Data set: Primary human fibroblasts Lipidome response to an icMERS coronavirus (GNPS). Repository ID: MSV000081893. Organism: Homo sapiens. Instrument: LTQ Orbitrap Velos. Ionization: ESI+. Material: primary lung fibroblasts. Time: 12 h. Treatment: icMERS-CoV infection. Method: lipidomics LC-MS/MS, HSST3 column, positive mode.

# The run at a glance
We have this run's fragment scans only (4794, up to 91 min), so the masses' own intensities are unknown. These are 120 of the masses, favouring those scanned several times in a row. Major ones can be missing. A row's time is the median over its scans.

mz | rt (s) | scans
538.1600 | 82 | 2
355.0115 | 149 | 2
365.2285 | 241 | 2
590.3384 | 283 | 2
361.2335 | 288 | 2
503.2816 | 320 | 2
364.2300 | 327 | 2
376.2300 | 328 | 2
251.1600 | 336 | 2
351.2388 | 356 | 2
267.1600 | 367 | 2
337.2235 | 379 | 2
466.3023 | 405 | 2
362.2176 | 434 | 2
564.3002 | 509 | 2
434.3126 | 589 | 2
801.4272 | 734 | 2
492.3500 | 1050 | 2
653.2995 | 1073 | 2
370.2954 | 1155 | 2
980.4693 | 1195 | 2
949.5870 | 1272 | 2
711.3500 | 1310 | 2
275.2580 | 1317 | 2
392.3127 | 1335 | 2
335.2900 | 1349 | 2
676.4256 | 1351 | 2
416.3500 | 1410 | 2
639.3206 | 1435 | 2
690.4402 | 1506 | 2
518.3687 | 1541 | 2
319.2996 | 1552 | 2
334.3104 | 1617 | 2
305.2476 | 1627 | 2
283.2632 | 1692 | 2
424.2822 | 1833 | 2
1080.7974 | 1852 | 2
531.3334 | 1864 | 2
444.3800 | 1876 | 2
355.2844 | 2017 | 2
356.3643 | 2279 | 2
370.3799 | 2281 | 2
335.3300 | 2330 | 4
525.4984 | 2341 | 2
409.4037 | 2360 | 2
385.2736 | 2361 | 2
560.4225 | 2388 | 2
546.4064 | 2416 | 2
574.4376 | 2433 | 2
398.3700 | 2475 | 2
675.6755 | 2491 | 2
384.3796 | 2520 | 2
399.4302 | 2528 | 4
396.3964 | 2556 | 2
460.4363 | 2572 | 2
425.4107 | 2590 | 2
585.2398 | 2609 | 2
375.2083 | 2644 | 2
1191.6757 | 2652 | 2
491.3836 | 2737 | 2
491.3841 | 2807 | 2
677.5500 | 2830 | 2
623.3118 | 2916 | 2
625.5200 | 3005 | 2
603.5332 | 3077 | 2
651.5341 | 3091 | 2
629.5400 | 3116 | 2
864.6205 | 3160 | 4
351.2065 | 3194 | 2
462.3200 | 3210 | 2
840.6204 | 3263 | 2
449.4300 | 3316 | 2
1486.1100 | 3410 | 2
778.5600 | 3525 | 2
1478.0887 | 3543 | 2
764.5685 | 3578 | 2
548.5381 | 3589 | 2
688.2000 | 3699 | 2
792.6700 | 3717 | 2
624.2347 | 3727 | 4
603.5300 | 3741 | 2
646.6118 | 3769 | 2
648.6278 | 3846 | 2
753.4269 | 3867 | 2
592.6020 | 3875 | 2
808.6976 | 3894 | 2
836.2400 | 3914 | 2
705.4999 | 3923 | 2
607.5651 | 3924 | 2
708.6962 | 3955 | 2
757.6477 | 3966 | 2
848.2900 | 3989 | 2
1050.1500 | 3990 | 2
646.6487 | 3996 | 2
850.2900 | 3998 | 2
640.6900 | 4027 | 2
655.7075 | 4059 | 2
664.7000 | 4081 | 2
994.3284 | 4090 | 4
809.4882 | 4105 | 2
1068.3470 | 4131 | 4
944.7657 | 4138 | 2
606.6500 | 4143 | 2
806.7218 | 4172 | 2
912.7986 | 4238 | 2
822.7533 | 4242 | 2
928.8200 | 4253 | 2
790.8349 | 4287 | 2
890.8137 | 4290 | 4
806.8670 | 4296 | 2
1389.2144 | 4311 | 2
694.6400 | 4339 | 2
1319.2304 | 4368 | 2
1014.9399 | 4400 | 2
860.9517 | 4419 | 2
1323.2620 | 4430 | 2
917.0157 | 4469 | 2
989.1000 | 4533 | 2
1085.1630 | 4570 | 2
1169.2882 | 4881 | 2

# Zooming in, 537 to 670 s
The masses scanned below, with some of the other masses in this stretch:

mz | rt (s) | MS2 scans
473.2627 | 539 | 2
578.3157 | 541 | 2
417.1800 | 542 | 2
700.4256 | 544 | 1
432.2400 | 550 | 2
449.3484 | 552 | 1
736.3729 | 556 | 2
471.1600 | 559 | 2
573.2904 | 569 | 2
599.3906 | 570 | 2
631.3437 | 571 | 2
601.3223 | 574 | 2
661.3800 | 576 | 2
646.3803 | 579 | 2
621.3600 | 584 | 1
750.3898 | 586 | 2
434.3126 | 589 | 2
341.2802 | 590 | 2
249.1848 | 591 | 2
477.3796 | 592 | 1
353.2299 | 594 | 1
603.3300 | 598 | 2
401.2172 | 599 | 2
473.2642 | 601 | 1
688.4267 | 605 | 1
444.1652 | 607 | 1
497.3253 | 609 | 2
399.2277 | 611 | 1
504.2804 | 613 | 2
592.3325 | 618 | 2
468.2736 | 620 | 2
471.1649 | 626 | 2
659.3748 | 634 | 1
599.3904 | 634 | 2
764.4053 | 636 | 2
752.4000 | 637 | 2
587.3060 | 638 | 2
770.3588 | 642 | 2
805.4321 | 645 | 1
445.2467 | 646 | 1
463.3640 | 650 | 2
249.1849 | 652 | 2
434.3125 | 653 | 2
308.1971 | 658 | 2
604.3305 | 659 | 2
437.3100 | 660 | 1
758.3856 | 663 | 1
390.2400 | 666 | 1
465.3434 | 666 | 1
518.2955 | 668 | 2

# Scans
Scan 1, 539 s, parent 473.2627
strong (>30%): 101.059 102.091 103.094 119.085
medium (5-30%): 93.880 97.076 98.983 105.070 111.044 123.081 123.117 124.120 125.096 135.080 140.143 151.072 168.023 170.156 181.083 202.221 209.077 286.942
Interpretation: By mass alone: 140.143 C9H18N+, 123.117 C9H15+, 119.085 C9H11+, 105.070 C8H9+, 97.076 C5H9N2+. No formula scored well. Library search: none.

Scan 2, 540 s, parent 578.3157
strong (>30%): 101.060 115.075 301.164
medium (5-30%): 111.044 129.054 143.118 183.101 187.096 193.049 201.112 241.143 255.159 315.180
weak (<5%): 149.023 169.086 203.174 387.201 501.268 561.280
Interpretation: Likely formula C27H44O12 ([M+NH4]+, ion C27H48NO12+). Confidence 0.95.
Assigned peaks:
  m/z 101.060 C5H9O2+
  m/z 111.044 C6H7O2+
  m/z 115.075 C6H11O2+
  m/z 129.054 C6H9O3+
  m/z 183.101 C10H15O3+
  m/z 187.096 C9H15O4+
  m/z 193.049 C10H9O4+
  m/z 201.112 C10H17O4+
  m/z 241.143 C13H21O4+
  m/z 255.159 C14H23O4+
  m/z 301.164 C15H25O6+
  m/z 315.180 C16H27O6+

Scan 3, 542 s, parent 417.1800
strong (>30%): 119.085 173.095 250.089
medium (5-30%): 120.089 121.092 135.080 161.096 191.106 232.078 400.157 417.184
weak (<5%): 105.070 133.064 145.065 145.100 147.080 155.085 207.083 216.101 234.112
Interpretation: Likely formula C22H25NO4S ([M+NH4]+, ion C22H29N2O4S+). Confidence 0.82.
Assigned peaks:
  m/z 119.085 C9H11+
  m/z 135.080 C9H11O+
  m/z 161.096 C11H13O+
  m/z 173.095 C12H13O+
  m/z 191.106 C12H15O2+
  m/z 232.078 C13H14NOS+ (loss of C9H15NO3)
  m/z 250.089 C13H16NO2S+ (loss of C9H13NO2)
  m/z 400.157 C22H26NO4S+ (loss of NH3)
  m/z 417.184 C22H29N2O4S+ (precursor)

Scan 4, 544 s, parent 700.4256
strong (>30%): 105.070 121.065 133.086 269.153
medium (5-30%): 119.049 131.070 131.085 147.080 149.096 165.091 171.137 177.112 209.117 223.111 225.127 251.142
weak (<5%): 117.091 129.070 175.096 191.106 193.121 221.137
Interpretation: By mass alone: 131.085 C10H11+, 105.070 C8H9+. Formula candidates: C36H62NO12+, score 0.18. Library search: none.

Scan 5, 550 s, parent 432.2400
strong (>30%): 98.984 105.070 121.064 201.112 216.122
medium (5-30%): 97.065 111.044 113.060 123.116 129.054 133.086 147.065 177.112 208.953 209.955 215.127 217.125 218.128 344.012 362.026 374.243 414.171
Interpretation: By mass alone: 123.116 C9H15+, 105.070 C8H9+. No formula scored well. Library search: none.

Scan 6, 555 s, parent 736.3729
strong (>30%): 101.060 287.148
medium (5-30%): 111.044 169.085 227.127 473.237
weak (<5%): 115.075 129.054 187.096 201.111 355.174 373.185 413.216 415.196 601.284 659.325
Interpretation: Formula candidates: C34H58NO16+, score 0.37. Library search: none.

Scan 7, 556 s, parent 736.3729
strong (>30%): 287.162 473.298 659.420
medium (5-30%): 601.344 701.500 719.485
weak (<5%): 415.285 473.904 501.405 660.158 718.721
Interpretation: Best ion formula, uncertain: C38H60NO9P2+. Confidence 0.51.

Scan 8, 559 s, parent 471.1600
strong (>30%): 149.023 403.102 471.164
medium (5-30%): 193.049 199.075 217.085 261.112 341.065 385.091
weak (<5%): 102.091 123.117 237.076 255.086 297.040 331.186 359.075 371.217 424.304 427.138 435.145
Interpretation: Formula candidates: C20H27N2O11+, score 0.21. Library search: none.

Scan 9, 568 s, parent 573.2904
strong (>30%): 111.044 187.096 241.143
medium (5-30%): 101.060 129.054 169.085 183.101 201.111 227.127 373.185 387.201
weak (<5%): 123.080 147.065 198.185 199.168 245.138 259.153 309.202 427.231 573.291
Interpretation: Likely formula C28H44O12 ([M+H]+, ion C28H45O12+). Confidence 0.80.
Assigned peaks:
  m/z 101.060 C5H9O2+
  m/z 111.044 C6H7O2+
  m/z 129.054 C6H9O3+
  m/z 169.085 C9H13O3+
  m/z 183.101 C10H15O3+
  m/z 187.096 C9H15O4+
  m/z 201.111 C10H17O4+
  m/z 227.127 C12H19O4+
  m/z 241.143 C13H21O4+
  m/z 373.185 C18H29O8+
  m/z 387.201 C19H31O8+ (loss of C9H14O4)
  m/z 573.291 C28H45O12+ (precursor)

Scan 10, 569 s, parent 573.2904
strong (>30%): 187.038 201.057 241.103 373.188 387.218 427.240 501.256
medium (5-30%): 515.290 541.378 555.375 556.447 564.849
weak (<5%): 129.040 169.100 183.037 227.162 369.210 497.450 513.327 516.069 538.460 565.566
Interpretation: The ion is C28H45O12+. A better scan would help confirm this.

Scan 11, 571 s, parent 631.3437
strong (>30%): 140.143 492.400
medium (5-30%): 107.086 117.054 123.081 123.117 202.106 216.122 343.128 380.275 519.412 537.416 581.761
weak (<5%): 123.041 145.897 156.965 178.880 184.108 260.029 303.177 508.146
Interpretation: By mass alone: 140.143 C9H18N+, 123.117 C9H15+, 117.054 C5H9O3+, 107.086 C8H11+. No formula scored well. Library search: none.

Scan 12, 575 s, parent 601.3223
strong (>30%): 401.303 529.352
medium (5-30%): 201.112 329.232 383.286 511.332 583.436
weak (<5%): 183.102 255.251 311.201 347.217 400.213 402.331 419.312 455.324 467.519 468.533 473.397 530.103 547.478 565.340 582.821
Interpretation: The ion is C30H49O12+. A better scan would help confirm this. Some main peaks are unassigned, so the spectrum may be mixed.

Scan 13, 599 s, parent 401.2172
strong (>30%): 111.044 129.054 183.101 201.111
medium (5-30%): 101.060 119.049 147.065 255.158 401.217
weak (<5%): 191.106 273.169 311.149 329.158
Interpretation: The ion is C20H33O8+. Confidence 1.00. Class: Carboxylic acids and derivatives.
Assigned peaks:
  m/z 101.060 C5H9O2+
  m/z 111.044 C6H7O2+
  m/z 119.049 C8H7O+
  m/z 129.054 C6H9O3+
  m/z 147.065 C6H11O4+
  m/z 183.101 C10H15O3+
  m/z 201.111 C10H17O4+
  m/z 255.158 C14H23O4+ (loss of C6H10O4)
  m/z 401.217 C20H33O8+ (precursor)

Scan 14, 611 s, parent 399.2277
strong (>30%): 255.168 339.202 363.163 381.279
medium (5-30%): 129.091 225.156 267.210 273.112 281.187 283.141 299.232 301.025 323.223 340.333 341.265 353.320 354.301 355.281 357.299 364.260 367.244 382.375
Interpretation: Best ion formula, uncertain: C23H31N2O4+.

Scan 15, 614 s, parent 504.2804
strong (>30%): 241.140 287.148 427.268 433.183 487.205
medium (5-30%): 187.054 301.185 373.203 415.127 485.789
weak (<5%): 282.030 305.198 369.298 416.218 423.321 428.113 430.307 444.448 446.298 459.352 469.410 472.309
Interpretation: Best ion formula, uncertain: C24H42NO10+. A better scan would help confirm this. Some main peaks are unassigned, so the spectrum may be mixed.

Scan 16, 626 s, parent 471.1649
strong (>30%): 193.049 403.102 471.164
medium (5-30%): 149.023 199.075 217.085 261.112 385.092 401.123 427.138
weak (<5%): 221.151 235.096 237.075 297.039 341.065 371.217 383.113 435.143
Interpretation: Best ion formula, uncertain: C25H27O9+. Confidence 0.54.
Assigned peaks:
  m/z 149.023 C8H5O3+
  m/z 193.049 C10H9O4+
  m/z 199.075 C13H11O2+
  m/z 217.085 C13H13O3+
  m/z 261.112 C15H17O4+
  m/z 385.092 C20H17O8+ (loss of C5H10O)
  m/z 401.123 C21H21O8+ (loss of C4H6O)
  m/z 403.102 C20H19O9+ (loss of C5H8)
  m/z 427.138 C23H23O8+ (loss of C2H4O)
  m/z 471.164 C25H27O9+ (precursor)
Candidates for C25H26O9 [M+H]+, with the chance of each:
  O=C1OCCCCCOC(=O)c2ccc(cc2)C(=O)OCCOCCOC(=O)c2ccc1cc2 (in silico) (0.09)
  CC1(C)COC(=O)c2ccc(cc2)C(=O)OCCOCCOC(=O)c2ccc(cc2)C(=O)OC1 (in silico) (0.03)
  none of these (0.88)

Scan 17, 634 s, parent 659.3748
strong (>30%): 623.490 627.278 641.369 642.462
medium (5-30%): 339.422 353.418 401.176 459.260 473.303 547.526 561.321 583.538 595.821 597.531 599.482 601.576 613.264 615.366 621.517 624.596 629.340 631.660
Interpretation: The ion is C32H55N2O12+. This ion alone may not settle the call.

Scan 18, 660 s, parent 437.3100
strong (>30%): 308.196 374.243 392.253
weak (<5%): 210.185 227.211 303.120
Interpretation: Best ion formula, uncertain: C23H41N4O4+. Confidence 0.54.
Assigned peaks:
  m/z 308.196 C16H26N3O3+ (loss of C7H15NO)
  m/z 374.243 C21H32N3O3+
  m/z 392.253 C21H34N3O4+ (loss of C2H7N)

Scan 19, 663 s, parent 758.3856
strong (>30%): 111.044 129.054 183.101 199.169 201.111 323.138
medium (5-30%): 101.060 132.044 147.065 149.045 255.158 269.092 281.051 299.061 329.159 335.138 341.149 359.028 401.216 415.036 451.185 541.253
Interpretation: Formula candidates: C39H56N3O12+, score 0.11; C37H61NO13P+, score 0.10. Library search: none.

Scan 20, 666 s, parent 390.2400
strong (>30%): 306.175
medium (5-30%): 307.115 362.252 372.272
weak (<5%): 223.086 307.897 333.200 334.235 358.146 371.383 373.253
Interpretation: Best ion formula, uncertain: C21H32N3O4+. A better scan would help confirm this.

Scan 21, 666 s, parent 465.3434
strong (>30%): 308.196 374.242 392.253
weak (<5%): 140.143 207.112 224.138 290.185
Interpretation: Formula candidates: C25H45N4O4+, score 0.33. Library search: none.

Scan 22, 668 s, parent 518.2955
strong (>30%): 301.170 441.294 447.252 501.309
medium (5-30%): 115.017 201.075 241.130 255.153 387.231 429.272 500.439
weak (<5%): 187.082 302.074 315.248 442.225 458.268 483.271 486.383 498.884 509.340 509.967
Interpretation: Best ion formula, uncertain: C25H44NO10+. A better scan would help confirm this. Some main peaks are unassigned, so the spectrum may be mixed.

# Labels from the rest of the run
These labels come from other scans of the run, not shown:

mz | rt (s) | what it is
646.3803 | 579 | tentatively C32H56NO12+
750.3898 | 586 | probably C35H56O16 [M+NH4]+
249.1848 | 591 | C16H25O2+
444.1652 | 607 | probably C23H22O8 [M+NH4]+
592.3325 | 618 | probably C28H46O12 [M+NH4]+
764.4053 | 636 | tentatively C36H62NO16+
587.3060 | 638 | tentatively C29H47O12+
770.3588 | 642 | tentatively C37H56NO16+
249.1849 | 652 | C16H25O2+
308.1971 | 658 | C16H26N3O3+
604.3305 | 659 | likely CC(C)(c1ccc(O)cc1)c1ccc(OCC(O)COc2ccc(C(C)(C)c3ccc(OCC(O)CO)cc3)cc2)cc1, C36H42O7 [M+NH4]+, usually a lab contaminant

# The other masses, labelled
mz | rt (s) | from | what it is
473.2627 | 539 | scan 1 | unlabelled
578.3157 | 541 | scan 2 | probably C27H44O12 [M+NH4]+
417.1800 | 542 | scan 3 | probably C22H25NO4S [M+NH4]+
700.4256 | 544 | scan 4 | unlabelled
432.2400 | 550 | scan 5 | unlabelled
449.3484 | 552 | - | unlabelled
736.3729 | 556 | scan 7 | tentatively C38H60NO9P2+
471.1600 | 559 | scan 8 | unlabelled
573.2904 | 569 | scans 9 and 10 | probably C28H44O12 [M+H]+
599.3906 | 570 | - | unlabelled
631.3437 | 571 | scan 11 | unlabelled
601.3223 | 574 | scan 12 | probably C30H49O12+ (the spectrum may be mixed)
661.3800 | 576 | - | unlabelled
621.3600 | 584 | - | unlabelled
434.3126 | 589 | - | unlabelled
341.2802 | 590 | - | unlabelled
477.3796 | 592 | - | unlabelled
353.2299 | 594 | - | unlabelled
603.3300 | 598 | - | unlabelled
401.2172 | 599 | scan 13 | C20H33O8+
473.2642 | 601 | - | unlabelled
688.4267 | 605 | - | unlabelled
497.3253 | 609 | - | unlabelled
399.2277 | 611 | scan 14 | tentatively C23H31N2O4+
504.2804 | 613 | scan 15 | tentatively C24H42NO10+ (the spectrum may be mixed)
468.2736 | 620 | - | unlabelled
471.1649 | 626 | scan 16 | tentatively C25H27O9+
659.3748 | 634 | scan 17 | probably C32H55N2O12+
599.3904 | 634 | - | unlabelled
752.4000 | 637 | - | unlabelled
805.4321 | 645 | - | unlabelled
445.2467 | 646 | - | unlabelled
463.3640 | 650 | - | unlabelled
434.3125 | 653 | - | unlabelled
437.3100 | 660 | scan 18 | tentatively C23H41N4O4+
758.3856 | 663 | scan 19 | unlabelled
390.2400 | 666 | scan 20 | tentatively C21H32N3O4+
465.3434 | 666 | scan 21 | unlabelled
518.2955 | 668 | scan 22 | tentatively C25H44NO10+ (the spectrum may be mixed)